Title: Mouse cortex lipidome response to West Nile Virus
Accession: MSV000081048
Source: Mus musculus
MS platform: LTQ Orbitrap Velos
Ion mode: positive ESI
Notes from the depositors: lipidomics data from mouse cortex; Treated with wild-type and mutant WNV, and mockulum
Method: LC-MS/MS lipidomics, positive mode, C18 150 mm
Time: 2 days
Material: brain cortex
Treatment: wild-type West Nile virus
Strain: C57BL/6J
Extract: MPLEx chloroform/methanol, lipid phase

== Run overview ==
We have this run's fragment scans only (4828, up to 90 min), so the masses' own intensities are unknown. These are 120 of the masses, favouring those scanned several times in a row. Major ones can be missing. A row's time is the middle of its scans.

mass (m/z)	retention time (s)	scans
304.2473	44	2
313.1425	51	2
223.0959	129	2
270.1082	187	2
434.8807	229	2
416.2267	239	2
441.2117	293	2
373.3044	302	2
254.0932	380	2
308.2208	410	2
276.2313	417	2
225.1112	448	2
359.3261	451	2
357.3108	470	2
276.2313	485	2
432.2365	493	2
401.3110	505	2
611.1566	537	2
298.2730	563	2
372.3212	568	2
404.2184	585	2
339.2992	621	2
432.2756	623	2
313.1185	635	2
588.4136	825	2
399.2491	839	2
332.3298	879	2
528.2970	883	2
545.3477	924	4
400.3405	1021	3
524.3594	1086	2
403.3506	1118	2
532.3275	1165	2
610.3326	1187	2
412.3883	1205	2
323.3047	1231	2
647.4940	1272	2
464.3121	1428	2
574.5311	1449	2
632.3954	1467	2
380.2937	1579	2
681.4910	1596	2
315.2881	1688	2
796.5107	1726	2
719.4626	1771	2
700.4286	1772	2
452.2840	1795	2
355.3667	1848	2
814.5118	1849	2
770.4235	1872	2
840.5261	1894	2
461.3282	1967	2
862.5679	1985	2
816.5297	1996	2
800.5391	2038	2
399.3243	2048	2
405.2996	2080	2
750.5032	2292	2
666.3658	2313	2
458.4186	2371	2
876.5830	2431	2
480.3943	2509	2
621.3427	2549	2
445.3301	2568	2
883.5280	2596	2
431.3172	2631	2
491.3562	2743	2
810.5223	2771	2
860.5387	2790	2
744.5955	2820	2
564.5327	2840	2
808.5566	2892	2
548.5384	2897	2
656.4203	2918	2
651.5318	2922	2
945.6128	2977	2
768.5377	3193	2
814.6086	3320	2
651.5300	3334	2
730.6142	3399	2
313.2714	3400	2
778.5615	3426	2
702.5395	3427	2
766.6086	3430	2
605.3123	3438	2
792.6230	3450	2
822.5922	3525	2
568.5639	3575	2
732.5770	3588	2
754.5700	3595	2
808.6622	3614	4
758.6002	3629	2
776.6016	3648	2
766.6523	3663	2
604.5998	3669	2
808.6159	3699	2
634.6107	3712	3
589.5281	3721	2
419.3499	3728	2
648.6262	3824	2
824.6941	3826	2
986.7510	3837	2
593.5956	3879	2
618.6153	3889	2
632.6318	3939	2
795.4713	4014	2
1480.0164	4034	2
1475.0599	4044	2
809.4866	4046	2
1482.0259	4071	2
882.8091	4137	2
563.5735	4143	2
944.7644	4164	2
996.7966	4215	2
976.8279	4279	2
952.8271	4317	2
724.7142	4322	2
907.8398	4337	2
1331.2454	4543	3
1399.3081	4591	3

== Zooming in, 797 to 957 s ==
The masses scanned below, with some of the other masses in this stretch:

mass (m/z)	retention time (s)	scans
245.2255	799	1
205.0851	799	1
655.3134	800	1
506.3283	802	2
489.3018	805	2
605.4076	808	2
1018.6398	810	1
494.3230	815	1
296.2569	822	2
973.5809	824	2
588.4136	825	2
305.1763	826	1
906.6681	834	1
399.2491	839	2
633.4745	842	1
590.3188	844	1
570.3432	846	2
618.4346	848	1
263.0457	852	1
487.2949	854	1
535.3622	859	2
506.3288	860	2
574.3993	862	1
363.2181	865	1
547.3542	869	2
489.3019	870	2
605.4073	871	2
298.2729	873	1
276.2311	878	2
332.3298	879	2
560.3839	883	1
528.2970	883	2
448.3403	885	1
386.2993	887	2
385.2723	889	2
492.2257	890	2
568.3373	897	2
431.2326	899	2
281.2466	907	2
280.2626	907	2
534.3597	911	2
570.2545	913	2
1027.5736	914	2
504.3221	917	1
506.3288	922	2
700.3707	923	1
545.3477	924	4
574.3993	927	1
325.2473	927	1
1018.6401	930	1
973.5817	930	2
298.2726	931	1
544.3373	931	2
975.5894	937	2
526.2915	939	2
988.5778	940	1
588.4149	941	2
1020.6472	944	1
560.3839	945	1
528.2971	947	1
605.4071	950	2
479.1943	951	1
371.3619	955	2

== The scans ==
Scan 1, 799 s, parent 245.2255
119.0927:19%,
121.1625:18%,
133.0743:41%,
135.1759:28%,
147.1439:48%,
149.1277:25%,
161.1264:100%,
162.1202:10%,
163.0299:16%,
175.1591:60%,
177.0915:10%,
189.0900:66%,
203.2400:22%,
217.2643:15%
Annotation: The ion is C18H29+. This scan alone may not settle the call. Much of the strong signal is not assigned to this ion.

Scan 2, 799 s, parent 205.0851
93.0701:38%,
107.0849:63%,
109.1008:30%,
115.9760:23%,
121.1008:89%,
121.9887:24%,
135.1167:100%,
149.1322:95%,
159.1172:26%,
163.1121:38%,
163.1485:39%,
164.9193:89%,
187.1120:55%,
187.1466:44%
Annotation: The ion is C12H13O3+. This scan alone may not settle the call.

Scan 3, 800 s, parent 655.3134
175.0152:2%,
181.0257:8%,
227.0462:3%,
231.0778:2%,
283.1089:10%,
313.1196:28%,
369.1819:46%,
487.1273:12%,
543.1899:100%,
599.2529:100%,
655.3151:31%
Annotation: Tentative formulas, best first: C40H44N2NaO5+, score 0.20. Losses from the precursor: C4H8 to 599.2529.

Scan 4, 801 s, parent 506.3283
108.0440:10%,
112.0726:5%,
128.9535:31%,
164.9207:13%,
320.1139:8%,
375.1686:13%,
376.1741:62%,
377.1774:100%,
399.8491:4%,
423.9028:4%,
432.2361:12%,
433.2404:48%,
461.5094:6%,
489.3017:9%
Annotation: Best ion formula, uncertain: C29H47NO4P+. What was isolated is the M+2 isotope of that ion.

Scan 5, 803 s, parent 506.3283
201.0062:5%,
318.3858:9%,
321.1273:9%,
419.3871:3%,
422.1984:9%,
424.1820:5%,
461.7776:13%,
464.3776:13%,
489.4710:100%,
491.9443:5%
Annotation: Best ion formula, uncertain: C29H47NO4P+. What was isolated is the M+2 isotope of that ion.

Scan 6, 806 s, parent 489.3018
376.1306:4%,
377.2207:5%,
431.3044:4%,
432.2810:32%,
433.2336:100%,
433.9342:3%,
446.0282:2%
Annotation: Best ion formula, uncertain: C29H44O4P+. What was isolated is the M+2 isotope of that ion.

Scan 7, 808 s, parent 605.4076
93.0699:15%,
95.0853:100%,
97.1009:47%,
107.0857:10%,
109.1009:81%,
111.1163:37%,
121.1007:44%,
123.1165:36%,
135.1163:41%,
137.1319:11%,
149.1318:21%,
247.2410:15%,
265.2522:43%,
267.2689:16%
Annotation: Tentative formulas, best first: C41H53N2O2+, score 0.10. Fragments with one fitting formula: 135.1163 C10H15+, 121.1007 C9H13+, 109.1009 C8H13+, 97.1009 C7H13+, 95.0853 C7H11+.

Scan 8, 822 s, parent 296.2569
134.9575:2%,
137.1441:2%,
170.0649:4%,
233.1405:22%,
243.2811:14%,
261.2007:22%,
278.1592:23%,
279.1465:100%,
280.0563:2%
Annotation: The ion is C18H34NO2+. This scan alone may not settle the call. Much of the strong signal is not assigned to this ion.

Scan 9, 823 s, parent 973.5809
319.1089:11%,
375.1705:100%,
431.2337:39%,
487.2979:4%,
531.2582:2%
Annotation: Peaks explained: 431.2337 C25H36O4P+, 319.1089 C17H20O4P+. Best ion formula, uncertain: C58H87O8P2+. (p = 0.83)

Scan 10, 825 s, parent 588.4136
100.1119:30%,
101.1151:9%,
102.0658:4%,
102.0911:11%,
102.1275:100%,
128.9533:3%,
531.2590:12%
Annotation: Tentative formulas, best first: C37H54N3O3+, score 0.18. Fragments with one fitting formula: 102.1275 C6H16N+, 102.0911 C5H12NO+, 100.1119 C6H14N+.

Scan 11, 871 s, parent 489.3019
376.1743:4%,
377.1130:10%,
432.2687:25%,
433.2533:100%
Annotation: Best ion formula, uncertain: C29H44O4P+. What was isolated is the M+2 isotope of that ion.

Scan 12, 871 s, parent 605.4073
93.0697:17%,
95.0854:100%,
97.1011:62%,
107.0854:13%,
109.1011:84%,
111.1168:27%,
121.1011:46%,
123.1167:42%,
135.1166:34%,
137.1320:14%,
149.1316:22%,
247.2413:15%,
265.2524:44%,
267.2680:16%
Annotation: Tentative formulas, best first: C32H61O8S+, score 0.11. Fragments with one fitting formula: 123.1167 C9H15+, 121.1011 C9H13+, 109.1011 C8H13+, 97.1011 C7H13+, 95.0854 C7H11+.

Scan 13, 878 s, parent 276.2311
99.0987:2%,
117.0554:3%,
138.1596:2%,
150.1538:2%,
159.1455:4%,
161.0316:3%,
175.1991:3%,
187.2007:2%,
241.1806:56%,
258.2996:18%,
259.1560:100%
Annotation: The ion is C18H30NO+. This scan alone may not settle the call. Much of the strong signal is not assigned to this ion.

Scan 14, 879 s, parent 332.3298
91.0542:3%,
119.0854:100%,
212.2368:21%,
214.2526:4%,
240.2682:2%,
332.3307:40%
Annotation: Peaks explained: 212.2368 C14H30N+, 119.0854 C9H11+. The ion is C23H42N+. (p = 1.00) Likely class: Benzene and substituted derivatives.

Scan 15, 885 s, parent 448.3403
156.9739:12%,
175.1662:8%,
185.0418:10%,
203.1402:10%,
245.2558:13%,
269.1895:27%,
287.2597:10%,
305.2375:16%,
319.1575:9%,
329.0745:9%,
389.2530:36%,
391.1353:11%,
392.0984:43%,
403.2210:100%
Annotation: Best ion formula, uncertain: C27H46NO4+.

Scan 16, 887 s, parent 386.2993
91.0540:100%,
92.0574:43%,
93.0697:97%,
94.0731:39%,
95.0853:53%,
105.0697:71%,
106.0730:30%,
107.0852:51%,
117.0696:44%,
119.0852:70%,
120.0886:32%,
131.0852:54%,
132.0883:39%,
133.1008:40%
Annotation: Tentative formulas, best first: C20H40N3O4+, score 0.34. Fragments with one fitting formula: 131.0852 C10H11+, 119.0852 C9H11+, 105.0697 C8H9+, 93.0697 C7H9+, 91.0540 C7H7+. Commonly read as 91.0540 (benzyl or tropylium), though other structures fit.

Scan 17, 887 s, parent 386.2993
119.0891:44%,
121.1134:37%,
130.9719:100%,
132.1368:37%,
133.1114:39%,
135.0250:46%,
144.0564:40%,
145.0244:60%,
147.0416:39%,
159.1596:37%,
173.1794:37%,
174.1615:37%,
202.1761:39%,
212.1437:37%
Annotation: Fragments with one fitting formula: 159.1596 C7H19N4+.

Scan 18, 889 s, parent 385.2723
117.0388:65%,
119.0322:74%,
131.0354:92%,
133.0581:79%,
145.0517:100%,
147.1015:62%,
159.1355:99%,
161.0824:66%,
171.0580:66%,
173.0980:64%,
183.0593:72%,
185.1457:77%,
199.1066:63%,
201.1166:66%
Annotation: The ion is C25H37O3+. This scan alone may not settle the call. Much of the strong signal is not assigned to this ion.

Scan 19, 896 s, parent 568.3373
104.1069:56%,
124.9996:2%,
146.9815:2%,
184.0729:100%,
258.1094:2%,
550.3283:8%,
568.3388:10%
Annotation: Fragment formulas: 550.3283 C30H49NO6P+, 184.0729 C5H15NO4P+, 104.1069 C5H14NO+. Likely the lipid LPC 22:6 (C30H50NO7P, [M+H]+). (p = 0.84)

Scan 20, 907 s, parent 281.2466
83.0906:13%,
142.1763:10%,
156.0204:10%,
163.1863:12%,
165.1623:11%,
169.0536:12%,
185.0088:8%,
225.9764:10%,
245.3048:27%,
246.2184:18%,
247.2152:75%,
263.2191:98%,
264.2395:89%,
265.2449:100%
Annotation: The ion is C18H33O2+. This scan alone may not settle the call. Much of the strong signal is not assigned to this ion.

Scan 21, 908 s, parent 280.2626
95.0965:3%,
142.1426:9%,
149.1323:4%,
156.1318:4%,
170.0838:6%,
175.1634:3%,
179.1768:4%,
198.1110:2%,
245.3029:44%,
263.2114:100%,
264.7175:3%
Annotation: The ion is C18H34NO+. This scan alone may not settle the call. Much of the strong signal is not assigned to this ion.

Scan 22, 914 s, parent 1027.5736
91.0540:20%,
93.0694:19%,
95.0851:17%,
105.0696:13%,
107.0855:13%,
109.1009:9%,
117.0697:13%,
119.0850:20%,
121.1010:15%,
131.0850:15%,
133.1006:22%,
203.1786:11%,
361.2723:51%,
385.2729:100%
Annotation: Fragments with one fitting formula: 133.1006 C10H13+, 119.0850 C9H11+, 95.0851 C7H11+, 93.0694 C7H9+, 91.0540 C7H7+. Commonly read as 91.0540 (benzyl or tropylium), though other structures fit.

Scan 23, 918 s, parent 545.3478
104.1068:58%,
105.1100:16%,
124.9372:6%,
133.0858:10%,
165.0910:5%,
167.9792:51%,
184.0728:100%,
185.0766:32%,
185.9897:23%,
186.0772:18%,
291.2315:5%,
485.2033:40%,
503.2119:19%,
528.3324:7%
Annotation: Fragments with one fitting formula: 133.0858 C6H13O3+, 104.1068 C5H14NO+. Commonly read as 104.1068 (choline), though other structures fit.

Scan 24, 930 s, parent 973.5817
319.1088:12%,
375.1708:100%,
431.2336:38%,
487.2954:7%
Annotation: Fragments: 431.2336 C25H36O4P+, 375.1708 C21H28O4P+, 319.1088 C17H20O4P+. Best ion formula, uncertain: C58H87O8P2+. (p = 0.83)

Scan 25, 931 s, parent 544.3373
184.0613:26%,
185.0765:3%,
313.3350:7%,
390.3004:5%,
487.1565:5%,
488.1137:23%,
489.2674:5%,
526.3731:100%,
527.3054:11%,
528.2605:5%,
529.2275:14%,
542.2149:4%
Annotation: The ion is C28H51NO7P+. This scan alone may not settle the call. Much of the strong signal is not assigned to this ion.

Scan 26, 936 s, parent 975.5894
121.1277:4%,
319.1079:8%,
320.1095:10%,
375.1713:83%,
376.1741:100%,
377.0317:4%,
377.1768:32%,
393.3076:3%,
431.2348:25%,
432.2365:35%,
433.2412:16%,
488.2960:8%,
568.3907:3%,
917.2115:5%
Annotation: Best ion formula, uncertain: C58H87O8P2+. What was isolated is the M+2 isotope of that ion.

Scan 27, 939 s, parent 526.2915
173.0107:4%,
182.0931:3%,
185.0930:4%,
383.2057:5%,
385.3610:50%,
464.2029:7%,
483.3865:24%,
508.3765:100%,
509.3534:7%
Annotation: The ion is C27H45NO7P+. This scan alone may not settle the call. Much of the strong signal is not assigned to this ion.

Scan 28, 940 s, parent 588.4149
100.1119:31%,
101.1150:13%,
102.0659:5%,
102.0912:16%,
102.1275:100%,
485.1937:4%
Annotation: Fragments with one fitting formula: 102.1275 C6H16N+, 102.0912 C5H12NO+, 102.0659 C3H8N3O+, 100.1119 C6H14N+.

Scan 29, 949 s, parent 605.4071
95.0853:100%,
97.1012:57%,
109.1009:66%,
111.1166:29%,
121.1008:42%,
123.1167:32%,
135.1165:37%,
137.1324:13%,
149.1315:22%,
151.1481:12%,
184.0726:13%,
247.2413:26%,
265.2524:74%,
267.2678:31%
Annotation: Tentative formulas, best first: C32H61O8S+, score 0.15. Fragments with one fitting formula: 135.1165 C10H15+, 121.1008 C9H13+, 109.1009 C8H13+, 97.1012 C7H13+, 95.0853 C7H11+.

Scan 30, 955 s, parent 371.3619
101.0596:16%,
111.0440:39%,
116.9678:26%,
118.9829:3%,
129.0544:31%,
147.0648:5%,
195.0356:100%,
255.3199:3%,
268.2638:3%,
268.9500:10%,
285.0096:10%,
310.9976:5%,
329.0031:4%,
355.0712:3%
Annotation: Fragments with one fitting formula: 129.0544 C6H9O3+, 111.0440 C6H7O2+, 101.0596 C5H9O2+.

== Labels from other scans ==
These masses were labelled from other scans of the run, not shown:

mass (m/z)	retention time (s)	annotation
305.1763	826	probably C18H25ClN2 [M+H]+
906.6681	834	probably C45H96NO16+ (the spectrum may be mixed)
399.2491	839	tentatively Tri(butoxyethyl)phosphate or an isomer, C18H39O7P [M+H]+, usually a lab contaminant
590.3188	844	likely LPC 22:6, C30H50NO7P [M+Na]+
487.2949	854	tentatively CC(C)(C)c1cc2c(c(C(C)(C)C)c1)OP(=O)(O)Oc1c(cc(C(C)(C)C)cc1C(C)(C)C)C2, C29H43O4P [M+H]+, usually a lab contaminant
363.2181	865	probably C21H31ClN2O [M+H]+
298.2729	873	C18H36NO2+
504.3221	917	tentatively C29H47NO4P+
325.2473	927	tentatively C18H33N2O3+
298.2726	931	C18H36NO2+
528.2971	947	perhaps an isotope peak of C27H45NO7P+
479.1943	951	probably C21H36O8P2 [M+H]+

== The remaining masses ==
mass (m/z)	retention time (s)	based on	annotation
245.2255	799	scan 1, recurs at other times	probably C18H29+ (the spectrum may be mixed) (perhaps background, or a peak's tail)
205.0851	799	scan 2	probably C12H13O3+
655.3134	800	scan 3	unknown
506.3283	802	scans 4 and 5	perhaps an isotope peak of C29H47NO4P+
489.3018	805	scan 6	perhaps an isotope peak of C29H44O4P+
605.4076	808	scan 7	unknown
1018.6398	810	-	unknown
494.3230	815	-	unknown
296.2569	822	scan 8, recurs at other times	probably C18H34NO2+ (the spectrum may be mixed) (perhaps background, or a peak's tail)
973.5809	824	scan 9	tentatively C58H87O8P2+
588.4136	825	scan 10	unknown
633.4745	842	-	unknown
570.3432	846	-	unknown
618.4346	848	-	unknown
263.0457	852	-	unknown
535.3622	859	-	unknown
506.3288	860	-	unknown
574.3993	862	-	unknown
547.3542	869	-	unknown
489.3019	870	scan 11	perhaps an isotope peak of C29H44O4P+
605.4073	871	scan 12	unknown
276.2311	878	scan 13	probably C18H30NO+ (the spectrum may be mixed)
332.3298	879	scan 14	C23H42N+
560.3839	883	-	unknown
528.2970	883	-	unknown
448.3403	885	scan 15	tentatively C27H46NO4+
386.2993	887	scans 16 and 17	unknown
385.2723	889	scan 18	probably C25H37O3+ (the spectrum may be mixed)
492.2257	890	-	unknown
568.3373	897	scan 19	likely LPC 22:6, C30H50NO7P [M+H]+
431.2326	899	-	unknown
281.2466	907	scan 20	probably C18H33O2+ (the spectrum may be mixed)
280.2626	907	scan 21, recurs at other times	probably C18H34NO+ (the spectrum may be mixed) (perhaps background, or a peak's tail)
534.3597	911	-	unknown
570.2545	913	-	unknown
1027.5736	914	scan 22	unknown
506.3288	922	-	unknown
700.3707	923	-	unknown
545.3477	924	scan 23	unknown
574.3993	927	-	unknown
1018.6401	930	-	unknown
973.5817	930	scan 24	tentatively C58H87O8P2+
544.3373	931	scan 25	probably C28H51NO7P+ (the spectrum may be mixed)
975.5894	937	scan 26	perhaps an isotope peak of C58H87O8P2+
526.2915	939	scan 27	probably C27H45NO7P+ (the spectrum may be mixed)
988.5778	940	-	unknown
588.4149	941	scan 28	unknown
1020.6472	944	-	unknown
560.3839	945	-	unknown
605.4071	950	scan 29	unknown
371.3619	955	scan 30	unknown